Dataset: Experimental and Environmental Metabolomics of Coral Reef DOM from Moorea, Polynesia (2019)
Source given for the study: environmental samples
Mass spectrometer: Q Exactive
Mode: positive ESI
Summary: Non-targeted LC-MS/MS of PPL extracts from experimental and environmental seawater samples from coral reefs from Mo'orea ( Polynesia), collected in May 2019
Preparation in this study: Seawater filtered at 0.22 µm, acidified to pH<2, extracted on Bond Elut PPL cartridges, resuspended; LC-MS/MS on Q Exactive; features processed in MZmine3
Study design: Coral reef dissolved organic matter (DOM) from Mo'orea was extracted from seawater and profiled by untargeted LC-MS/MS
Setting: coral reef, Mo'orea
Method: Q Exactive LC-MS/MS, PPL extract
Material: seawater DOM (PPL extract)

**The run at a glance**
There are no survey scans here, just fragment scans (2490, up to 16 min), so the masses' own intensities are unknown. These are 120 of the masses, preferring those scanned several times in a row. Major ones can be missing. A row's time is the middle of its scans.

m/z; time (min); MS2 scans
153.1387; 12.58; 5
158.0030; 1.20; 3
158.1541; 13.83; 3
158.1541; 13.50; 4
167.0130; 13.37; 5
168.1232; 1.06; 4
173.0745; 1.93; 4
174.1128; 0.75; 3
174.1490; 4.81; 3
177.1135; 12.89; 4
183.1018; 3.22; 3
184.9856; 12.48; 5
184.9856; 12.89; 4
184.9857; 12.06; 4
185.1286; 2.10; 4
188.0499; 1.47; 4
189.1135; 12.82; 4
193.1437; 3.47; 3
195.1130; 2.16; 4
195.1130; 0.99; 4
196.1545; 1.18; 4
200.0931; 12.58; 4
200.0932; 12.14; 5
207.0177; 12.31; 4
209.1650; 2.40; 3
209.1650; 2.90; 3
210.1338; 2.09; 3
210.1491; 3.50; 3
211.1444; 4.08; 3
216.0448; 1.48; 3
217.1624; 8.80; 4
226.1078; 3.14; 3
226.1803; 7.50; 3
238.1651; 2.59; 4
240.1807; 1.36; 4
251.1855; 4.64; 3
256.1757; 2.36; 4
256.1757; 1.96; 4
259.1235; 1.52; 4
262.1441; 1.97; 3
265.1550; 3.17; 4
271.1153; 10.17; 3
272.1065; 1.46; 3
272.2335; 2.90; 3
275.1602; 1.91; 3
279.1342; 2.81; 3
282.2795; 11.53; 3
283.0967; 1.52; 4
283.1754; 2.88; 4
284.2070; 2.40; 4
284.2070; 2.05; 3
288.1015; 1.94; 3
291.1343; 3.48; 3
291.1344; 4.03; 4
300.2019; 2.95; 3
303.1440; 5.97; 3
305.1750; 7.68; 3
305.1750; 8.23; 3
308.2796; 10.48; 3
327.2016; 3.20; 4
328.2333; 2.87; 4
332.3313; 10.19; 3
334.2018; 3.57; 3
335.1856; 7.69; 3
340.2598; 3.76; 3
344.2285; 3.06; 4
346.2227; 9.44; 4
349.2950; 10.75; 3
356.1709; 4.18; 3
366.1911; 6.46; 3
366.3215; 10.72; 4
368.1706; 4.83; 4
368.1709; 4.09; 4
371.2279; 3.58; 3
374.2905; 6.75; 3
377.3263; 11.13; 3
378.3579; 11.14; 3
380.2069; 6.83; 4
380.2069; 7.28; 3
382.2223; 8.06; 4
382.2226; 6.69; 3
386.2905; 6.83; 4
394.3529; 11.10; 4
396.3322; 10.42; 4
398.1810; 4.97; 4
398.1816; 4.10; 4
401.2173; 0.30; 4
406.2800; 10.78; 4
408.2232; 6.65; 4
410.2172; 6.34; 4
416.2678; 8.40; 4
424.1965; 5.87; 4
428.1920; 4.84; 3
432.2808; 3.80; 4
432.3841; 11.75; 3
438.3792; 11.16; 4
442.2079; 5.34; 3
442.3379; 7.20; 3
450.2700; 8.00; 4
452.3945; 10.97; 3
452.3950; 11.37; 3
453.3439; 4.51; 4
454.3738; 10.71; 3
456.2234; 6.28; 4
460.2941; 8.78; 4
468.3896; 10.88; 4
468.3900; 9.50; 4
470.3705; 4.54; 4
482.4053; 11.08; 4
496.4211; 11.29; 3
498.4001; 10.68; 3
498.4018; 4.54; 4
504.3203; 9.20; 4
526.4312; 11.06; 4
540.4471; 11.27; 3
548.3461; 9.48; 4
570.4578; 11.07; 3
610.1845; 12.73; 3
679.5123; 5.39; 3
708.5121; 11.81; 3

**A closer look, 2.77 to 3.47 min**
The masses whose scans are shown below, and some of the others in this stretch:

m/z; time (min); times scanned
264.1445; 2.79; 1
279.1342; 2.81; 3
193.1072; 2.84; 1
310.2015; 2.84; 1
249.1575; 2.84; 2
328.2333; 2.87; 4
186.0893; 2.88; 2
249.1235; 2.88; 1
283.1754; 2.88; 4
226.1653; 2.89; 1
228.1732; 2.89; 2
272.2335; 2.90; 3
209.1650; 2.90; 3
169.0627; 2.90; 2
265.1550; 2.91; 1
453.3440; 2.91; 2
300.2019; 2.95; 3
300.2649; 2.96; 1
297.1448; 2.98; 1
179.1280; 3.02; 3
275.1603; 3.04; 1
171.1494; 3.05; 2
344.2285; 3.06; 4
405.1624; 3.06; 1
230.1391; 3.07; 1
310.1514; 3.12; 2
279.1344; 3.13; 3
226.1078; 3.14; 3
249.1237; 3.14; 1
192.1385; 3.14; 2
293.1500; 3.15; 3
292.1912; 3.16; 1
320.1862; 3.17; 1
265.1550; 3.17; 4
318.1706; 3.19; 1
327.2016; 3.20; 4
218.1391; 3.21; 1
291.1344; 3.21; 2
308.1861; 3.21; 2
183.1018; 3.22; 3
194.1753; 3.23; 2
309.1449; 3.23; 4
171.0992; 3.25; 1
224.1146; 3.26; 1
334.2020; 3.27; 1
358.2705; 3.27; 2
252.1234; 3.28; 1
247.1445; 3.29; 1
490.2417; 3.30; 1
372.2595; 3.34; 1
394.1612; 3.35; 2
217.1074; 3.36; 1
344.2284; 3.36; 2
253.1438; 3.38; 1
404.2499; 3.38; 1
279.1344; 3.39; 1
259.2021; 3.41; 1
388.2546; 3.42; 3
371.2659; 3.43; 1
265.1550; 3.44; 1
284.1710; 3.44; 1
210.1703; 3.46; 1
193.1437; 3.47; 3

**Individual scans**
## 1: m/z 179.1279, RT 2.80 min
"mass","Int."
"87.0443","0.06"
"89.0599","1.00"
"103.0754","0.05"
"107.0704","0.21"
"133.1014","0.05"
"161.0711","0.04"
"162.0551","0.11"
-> Likely formula C8H18O4 ([M+H]+, ion C8H19O4+).

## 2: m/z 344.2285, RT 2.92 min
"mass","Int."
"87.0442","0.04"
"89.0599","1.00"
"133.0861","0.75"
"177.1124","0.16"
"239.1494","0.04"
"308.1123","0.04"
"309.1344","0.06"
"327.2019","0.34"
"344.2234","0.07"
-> Best structure, with high confidence: heptaethylene glycol, OCCOCCOCCOCCOCCOCCOCCO (C14H30O8, [M+NH4]+).
Ranked candidates for C14H30O8 [M+NH4]+: heptaethylene glycol, OCCOCCOCCOCCOCCOCCOCCO 0.94; none of these 0.06

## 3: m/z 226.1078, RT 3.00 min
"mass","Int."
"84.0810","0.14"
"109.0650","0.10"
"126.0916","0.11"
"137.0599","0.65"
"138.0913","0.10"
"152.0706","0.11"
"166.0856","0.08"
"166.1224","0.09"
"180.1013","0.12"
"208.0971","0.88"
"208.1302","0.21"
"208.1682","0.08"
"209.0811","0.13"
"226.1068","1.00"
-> Likely formula C11H15NO4 ([M+H]+, ion C11H16NO4+).

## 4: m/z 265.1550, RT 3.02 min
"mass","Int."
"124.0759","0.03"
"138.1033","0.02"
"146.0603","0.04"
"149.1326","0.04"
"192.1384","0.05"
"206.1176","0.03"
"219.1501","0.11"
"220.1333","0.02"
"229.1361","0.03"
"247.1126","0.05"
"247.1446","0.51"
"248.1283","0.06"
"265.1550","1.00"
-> The ion is C14H21N2O3+.

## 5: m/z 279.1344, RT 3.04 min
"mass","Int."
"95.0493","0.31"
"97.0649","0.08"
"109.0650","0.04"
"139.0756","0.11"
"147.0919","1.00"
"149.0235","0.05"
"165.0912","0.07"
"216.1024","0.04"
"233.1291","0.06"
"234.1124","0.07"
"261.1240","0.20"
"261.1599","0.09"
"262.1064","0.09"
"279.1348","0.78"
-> The ion is C14H19N2O4+.

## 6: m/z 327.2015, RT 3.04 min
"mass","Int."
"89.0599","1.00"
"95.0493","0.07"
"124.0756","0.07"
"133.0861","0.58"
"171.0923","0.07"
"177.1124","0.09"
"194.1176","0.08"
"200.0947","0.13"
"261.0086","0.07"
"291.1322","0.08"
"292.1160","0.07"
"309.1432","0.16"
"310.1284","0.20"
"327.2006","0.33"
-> Tentatively heptaethylene glycol, OCCOCCOCCOCCOCCOCCOCCO (C14H30O8, [M+H]+).
Ranked candidates for C14H30O8 [M+H]+: heptaethylene glycol, OCCOCCOCCOCCOCCOCCOCCO 0.62; none of these 0.38

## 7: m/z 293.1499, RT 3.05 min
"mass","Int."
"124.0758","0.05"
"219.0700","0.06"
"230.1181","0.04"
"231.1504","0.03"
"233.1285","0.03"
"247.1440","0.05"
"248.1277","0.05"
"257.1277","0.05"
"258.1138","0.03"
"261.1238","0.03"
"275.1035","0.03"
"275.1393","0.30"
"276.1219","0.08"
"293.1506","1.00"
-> The ion is C15H21N2O4+.
Ranked candidates for C15H20N2O4 [M+H]+: Bripiodionen, CC(C)C1OC(=C2C(=O)C(CC(N)=O)N=C2O)C=CC1C 0.08; Epiderstatin, CC1CC(C)C(O)=NC1=CC(=O)CC1CC(=O)N=C(O)C1 0.04; none of these 0.88

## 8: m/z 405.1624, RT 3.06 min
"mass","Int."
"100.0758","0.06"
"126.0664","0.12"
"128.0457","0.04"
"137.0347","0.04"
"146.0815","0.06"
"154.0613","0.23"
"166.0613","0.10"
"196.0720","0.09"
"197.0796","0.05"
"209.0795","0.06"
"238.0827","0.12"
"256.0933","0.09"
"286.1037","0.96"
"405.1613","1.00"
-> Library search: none. Tentative formulas, best first: C15H25N4O9+, score 0.29. Fragments with one fitting formula: 154.0613 C6H8N3O2+, 146.0815 C6H12NO3+, 126.0664 C5H8N3O+, 100.0758 C5H10NO+.

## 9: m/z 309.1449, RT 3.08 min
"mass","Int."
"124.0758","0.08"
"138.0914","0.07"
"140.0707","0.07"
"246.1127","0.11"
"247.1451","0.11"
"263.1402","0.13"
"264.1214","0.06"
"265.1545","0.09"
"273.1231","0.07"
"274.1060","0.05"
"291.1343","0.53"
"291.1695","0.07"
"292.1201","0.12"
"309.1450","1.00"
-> The ion is C15H21N2O5+.

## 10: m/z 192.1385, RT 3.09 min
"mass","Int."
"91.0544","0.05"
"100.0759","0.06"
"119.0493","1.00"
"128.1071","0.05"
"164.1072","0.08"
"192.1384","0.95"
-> The ion is C12H18NO+.

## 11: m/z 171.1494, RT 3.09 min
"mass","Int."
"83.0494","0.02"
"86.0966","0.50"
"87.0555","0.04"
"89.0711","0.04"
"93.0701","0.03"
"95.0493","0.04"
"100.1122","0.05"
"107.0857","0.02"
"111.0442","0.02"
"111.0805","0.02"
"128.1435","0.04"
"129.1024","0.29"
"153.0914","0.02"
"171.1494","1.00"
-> Likely formula C9H18N2O ([M+H]+, ion C9H19N2O+).

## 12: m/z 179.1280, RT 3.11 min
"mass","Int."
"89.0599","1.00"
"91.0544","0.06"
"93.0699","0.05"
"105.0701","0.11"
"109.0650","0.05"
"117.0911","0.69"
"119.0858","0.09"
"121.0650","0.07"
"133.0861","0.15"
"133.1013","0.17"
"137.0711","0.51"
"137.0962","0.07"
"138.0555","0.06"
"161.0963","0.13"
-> [M+H]+ of C8H18O4; a weak lead is 2-[2-(2-Ethoxyethoxy)ethoxy]ethanol, CCOCCOCCOCCO or something close to it. Likely class: Organooxygen compounds.
Ranked candidates for C8H18O4 [M+H]+: 2-[2-(2-Ethoxyethoxy)ethoxy]ethanol, CCOCCOCCOCCO 0.27; none of these 0.73

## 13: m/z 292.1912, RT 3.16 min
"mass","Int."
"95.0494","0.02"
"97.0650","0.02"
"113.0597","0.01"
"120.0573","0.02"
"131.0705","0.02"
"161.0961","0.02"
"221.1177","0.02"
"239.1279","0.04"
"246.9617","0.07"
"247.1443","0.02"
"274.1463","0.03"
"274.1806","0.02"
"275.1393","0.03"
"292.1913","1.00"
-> Ion formula probably C17H26NO3+.

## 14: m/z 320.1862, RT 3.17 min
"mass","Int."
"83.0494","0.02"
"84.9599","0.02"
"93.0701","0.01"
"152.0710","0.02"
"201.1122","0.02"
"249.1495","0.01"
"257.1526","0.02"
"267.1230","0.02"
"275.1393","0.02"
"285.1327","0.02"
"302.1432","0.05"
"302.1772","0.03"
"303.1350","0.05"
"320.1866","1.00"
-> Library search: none. No formula scored well. Fragments with one fitting formula: 152.0710 C8H10NO2+, 93.0701 C7H9+, 83.0494 C5H7O+.

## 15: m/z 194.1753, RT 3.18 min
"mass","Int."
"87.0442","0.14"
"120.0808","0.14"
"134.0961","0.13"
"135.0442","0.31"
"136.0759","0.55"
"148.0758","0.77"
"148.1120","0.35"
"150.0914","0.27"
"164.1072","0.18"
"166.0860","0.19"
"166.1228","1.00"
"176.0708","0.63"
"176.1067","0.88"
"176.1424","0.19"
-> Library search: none. No formula scored well.

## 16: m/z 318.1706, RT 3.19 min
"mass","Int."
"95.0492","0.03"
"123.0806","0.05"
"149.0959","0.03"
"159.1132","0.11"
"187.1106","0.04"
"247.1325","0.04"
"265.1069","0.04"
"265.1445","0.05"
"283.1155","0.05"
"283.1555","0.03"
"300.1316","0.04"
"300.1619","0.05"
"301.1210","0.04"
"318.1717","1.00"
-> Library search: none. No formula scored well. Fragments with one fitting formula: 159.1132 C7H15N2O2+, 149.0959 C10H13O+, 123.0806 C8H11O+, 95.0492 C6H7O+.

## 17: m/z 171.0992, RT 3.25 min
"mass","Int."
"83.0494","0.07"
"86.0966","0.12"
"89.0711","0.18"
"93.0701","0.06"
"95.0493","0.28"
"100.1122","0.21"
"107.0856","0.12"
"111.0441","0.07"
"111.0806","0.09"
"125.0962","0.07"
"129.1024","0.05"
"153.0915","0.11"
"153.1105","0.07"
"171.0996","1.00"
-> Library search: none. No formula scored well. Fragments with one fitting formula: 129.1024 C6H13N2O+, 111.0441 C6H7O2+, 95.0493 C6H7O+.

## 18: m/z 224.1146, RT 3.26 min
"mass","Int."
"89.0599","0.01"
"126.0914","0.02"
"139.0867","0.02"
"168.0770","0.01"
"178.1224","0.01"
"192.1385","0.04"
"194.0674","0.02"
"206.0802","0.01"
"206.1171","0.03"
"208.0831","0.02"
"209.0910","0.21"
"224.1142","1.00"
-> Likely formula C9H13N5O2 ([M+H]+, ion C9H14N5O2+).

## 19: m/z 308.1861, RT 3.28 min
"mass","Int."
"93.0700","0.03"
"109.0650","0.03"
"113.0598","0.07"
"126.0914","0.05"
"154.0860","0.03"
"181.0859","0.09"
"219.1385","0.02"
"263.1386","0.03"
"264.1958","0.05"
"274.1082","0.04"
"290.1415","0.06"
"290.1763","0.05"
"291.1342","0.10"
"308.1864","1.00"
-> The ion is C17H26NO4+. A better scan would help confirm this.

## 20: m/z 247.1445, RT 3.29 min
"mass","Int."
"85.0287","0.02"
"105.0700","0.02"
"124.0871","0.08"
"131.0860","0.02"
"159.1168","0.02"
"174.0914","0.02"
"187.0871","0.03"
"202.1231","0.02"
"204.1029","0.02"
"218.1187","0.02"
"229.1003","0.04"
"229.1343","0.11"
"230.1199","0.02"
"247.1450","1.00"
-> Ion formula probably C14H19N2O2+.

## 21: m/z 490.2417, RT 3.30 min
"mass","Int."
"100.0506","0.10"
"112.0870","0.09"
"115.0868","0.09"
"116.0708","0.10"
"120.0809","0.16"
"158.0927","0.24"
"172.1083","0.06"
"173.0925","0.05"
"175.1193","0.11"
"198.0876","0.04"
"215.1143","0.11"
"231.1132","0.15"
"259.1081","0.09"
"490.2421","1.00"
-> Ion formula probably C22H32N7O6+.

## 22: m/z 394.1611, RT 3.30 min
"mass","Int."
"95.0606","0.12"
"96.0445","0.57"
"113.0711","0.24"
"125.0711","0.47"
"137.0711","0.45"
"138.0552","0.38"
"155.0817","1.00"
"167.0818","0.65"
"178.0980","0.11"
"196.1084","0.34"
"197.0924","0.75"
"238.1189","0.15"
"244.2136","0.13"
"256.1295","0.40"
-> Ion formula probably C18H24N3O7+.

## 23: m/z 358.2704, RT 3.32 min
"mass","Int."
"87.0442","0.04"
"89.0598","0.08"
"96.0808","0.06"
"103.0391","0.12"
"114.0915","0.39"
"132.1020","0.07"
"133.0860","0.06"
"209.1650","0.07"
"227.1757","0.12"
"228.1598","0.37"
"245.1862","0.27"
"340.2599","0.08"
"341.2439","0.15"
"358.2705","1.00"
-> Tentatively 6-[6-(6-aminohexanoylamino)hexanoylamino]hexanoic acid, NCCCCCC(=O)NCCCCCC(=O)NCCCCCC(=O)O (C18H35N3O4, [M+H]+).
Ranked candidates for C18H35N3O4 [M+H]+: 6-[6-(6-aminohexanoylamino)hexanoylamino]hexanoic acid, NCCCCCC(=O)NCCCCCC(=O)NCCCCCC(=O)O 0.66; none of these 0.34

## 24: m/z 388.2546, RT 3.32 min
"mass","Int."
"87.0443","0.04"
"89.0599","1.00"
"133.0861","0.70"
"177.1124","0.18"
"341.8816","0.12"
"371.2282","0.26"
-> [M+NH4]+ of C16H34O9, probably Octaethylene glycol, OCCOCCOCCOCCOCCOCCOCCOCCO.
Ranked candidates for C16H34O9 [M+NH4]+: Octaethylene glycol, OCCOCCOCCOCCOCCOCCOCCOCCO 0.89; none of these 0.11

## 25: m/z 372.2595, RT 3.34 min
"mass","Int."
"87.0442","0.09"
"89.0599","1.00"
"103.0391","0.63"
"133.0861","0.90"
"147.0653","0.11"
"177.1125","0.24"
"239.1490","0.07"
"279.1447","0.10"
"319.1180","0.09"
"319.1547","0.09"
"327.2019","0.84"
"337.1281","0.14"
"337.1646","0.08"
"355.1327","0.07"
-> Likely formula C16H34O8 ([M+NH4]+, ion C16H38NO8+).
Ranked candidates for C16H34O8 [M+NH4]+: CCOCCOCCOCCOCCOCCOCCOCCO 0.13; none of these 0.87

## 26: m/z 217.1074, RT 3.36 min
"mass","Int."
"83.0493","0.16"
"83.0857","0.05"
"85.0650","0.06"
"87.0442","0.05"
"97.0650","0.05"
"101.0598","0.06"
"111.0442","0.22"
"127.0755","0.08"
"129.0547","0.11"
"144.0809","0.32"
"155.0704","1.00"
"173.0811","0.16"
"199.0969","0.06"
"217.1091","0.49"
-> Ion formula probably C10H17O5+.

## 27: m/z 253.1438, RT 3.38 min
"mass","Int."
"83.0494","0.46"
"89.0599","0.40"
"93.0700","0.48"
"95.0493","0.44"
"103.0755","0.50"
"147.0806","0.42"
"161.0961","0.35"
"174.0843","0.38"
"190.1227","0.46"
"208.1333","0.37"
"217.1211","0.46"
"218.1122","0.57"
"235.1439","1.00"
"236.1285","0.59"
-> The ion is C14H21O4+.

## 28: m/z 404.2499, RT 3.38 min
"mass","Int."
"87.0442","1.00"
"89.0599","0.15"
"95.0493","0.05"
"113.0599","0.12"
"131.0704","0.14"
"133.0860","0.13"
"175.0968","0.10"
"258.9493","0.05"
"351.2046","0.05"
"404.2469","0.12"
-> Ion formula probably C16H38NO10+. This ion alone may not settle the call.

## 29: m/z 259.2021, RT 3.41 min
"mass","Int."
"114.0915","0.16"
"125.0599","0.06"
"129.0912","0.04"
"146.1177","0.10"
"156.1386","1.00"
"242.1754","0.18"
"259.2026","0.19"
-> [M+H]+ of C13H26N2O3; a weak lead is 7-(6-aminohexylamino)-7-oxoheptanoic acid, NCCCCCCNC(=O)CCCCCC(=O)O or something close to it. A better scan would help confirm this.
Ranked candidates for C13H26N2O3 [M+H]+: 7-(6-aminohexylamino)-7-oxoheptanoic acid, NCCCCCCNC(=O)CCCCCC(=O)O 0.28; methyl 6-(6-aminohexylamino)-6-oxohexanoate, COC(=O)CCCCC(=O)NCCCCCCN 0.03; none of these 0.69

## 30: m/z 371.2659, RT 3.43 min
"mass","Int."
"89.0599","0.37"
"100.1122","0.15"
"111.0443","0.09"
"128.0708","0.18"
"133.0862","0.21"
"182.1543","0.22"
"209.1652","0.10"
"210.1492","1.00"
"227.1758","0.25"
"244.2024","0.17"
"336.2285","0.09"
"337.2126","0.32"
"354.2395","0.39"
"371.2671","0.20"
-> Likely formula C18H34N4O4 ([M+H]+, ion C18H35N4O4+).
Ranked candidates for C18H34N4O4 [M+H]+: N'-[6-[(6-amino-6-oxohexanoyl)amino]hexyl]hexanediamide, NC(=O)CCCCC(=O)NCCCCCCNC(=O)CCCCC(N)=O 0.49; none of these 0.51

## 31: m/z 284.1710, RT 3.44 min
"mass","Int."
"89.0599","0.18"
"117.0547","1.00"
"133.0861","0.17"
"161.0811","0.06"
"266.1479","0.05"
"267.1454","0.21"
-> Tentatively COC(=O)COCCOCCOCCOCCO (C11H22O7, [M+NH4]+).
Ranked candidates for C11H22O7 [M+NH4]+: COC(=O)COCCOCCOCCOCCO 0.69; none of these 0.31

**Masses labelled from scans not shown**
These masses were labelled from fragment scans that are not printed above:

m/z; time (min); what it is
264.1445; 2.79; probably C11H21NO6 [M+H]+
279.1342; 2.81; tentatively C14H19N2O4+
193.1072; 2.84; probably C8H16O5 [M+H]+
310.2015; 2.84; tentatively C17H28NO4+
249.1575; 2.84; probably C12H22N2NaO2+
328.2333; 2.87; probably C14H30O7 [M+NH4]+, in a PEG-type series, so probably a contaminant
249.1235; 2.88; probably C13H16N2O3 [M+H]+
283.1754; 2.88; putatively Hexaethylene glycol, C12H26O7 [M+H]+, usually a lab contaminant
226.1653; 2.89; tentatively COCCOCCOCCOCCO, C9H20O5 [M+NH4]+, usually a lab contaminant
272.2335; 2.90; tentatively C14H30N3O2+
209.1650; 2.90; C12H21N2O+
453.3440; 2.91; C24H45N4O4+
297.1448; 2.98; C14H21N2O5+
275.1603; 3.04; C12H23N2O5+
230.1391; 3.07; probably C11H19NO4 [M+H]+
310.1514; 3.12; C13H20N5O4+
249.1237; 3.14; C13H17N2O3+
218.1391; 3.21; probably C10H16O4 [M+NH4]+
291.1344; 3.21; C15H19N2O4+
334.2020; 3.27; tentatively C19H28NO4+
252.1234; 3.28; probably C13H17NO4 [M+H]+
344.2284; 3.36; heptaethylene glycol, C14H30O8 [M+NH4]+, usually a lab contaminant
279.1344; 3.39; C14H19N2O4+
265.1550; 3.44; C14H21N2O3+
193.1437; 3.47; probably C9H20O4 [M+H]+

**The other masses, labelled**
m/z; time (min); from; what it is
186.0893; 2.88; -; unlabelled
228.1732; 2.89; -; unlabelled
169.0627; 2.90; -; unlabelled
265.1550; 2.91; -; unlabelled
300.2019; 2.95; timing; probably [M+NH4]+ of the molecule that gives 283.1754 (putatively Hexaethylene glycol), usually a lab contaminant
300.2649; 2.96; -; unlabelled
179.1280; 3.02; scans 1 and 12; tentatively 2-[2-(2-Ethoxyethoxy)ethoxy]ethanol or an isomer, C8H18O4 [M+H]+, usually a lab contaminant
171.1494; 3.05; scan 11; probably C9H18N2O [M+H]+
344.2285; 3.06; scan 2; heptaethylene glycol, C14H30O8 [M+NH4]+, usually a lab contaminant
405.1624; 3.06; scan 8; unlabelled
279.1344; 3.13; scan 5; C14H19N2O4+
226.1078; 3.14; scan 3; probably C11H15NO4 [M+H]+
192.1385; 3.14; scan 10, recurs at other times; C12H18NO+ (perhaps background, or a peak's tail)
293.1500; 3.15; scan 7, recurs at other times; C15H21N2O4+ (perhaps background, or a peak's tail)
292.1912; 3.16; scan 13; tentatively C17H26NO3+
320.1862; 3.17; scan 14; unlabelled
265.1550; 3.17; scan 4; C14H21N2O3+
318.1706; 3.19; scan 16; unlabelled
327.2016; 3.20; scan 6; tentatively heptaethylene glycol, C14H30O8 [M+H]+, usually a lab contaminant
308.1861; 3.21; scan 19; probably C17H26NO4+
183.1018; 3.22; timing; probably [M+H-H2O]+ of the molecule that gives 218.1391 (C10H16O4)
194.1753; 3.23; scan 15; unlabelled
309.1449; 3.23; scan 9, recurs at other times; C15H21N2O5+ (perhaps background, or a peak's tail)
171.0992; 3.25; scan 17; unlabelled
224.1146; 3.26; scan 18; probably C9H13N5O2 [M+H]+
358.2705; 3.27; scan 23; tentatively 6-[6-(6-aminohexanoylamino)hexanoylamino]hexanoic acid, C18H35N3O4 [M+H]+, usually a lab contaminant
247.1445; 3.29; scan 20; tentatively C14H19N2O2+
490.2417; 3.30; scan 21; tentatively C22H32N7O6+
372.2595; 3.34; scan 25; probably C16H34O8 [M+NH4]+, in a PEG-type series, so probably a contaminant
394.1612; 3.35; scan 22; tentatively C18H24N3O7+
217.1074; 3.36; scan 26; tentatively C10H17O5+
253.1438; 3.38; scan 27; C14H21O4+
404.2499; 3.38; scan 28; tentatively C16H38NO10+
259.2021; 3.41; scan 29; tentatively 7-(6-aminohexylamino)-7-oxoheptanoic acid or an isomer, C13H26N2O3 [M+H]+, usually a lab contaminant
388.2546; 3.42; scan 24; likely Octaethylene glycol, C16H34O9 [M+NH4]+, usually a lab contaminant
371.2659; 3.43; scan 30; probably C18H34N4O4 [M+H]+
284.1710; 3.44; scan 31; tentatively COC(=O)COCCOCCOCCOCCO, C11H22O7 [M+NH4]+, usually a lab contaminant
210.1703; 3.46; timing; probably [M+NH4]+ of the molecule that gives 193.1437 (C9H20O4)

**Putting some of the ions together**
- At 2.88 min, 2 masses probably come from one molecule, putatively Hexaethylene glycol (C12H26O7), usually a lab contaminant: 283.1754 [M+H]+ and 300.2019 [M+NH4]+.
- At 3.21 min, 2 masses probably come from one molecule, C10H16O4: 218.1391 [M+NH4]+ and 183.1018 [M+H-H2O]+.
- At 3.47 min, 2 masses probably come from one molecule, C9H20O4: 193.1437 [M+H]+ and 210.1703 [M+NH4]+.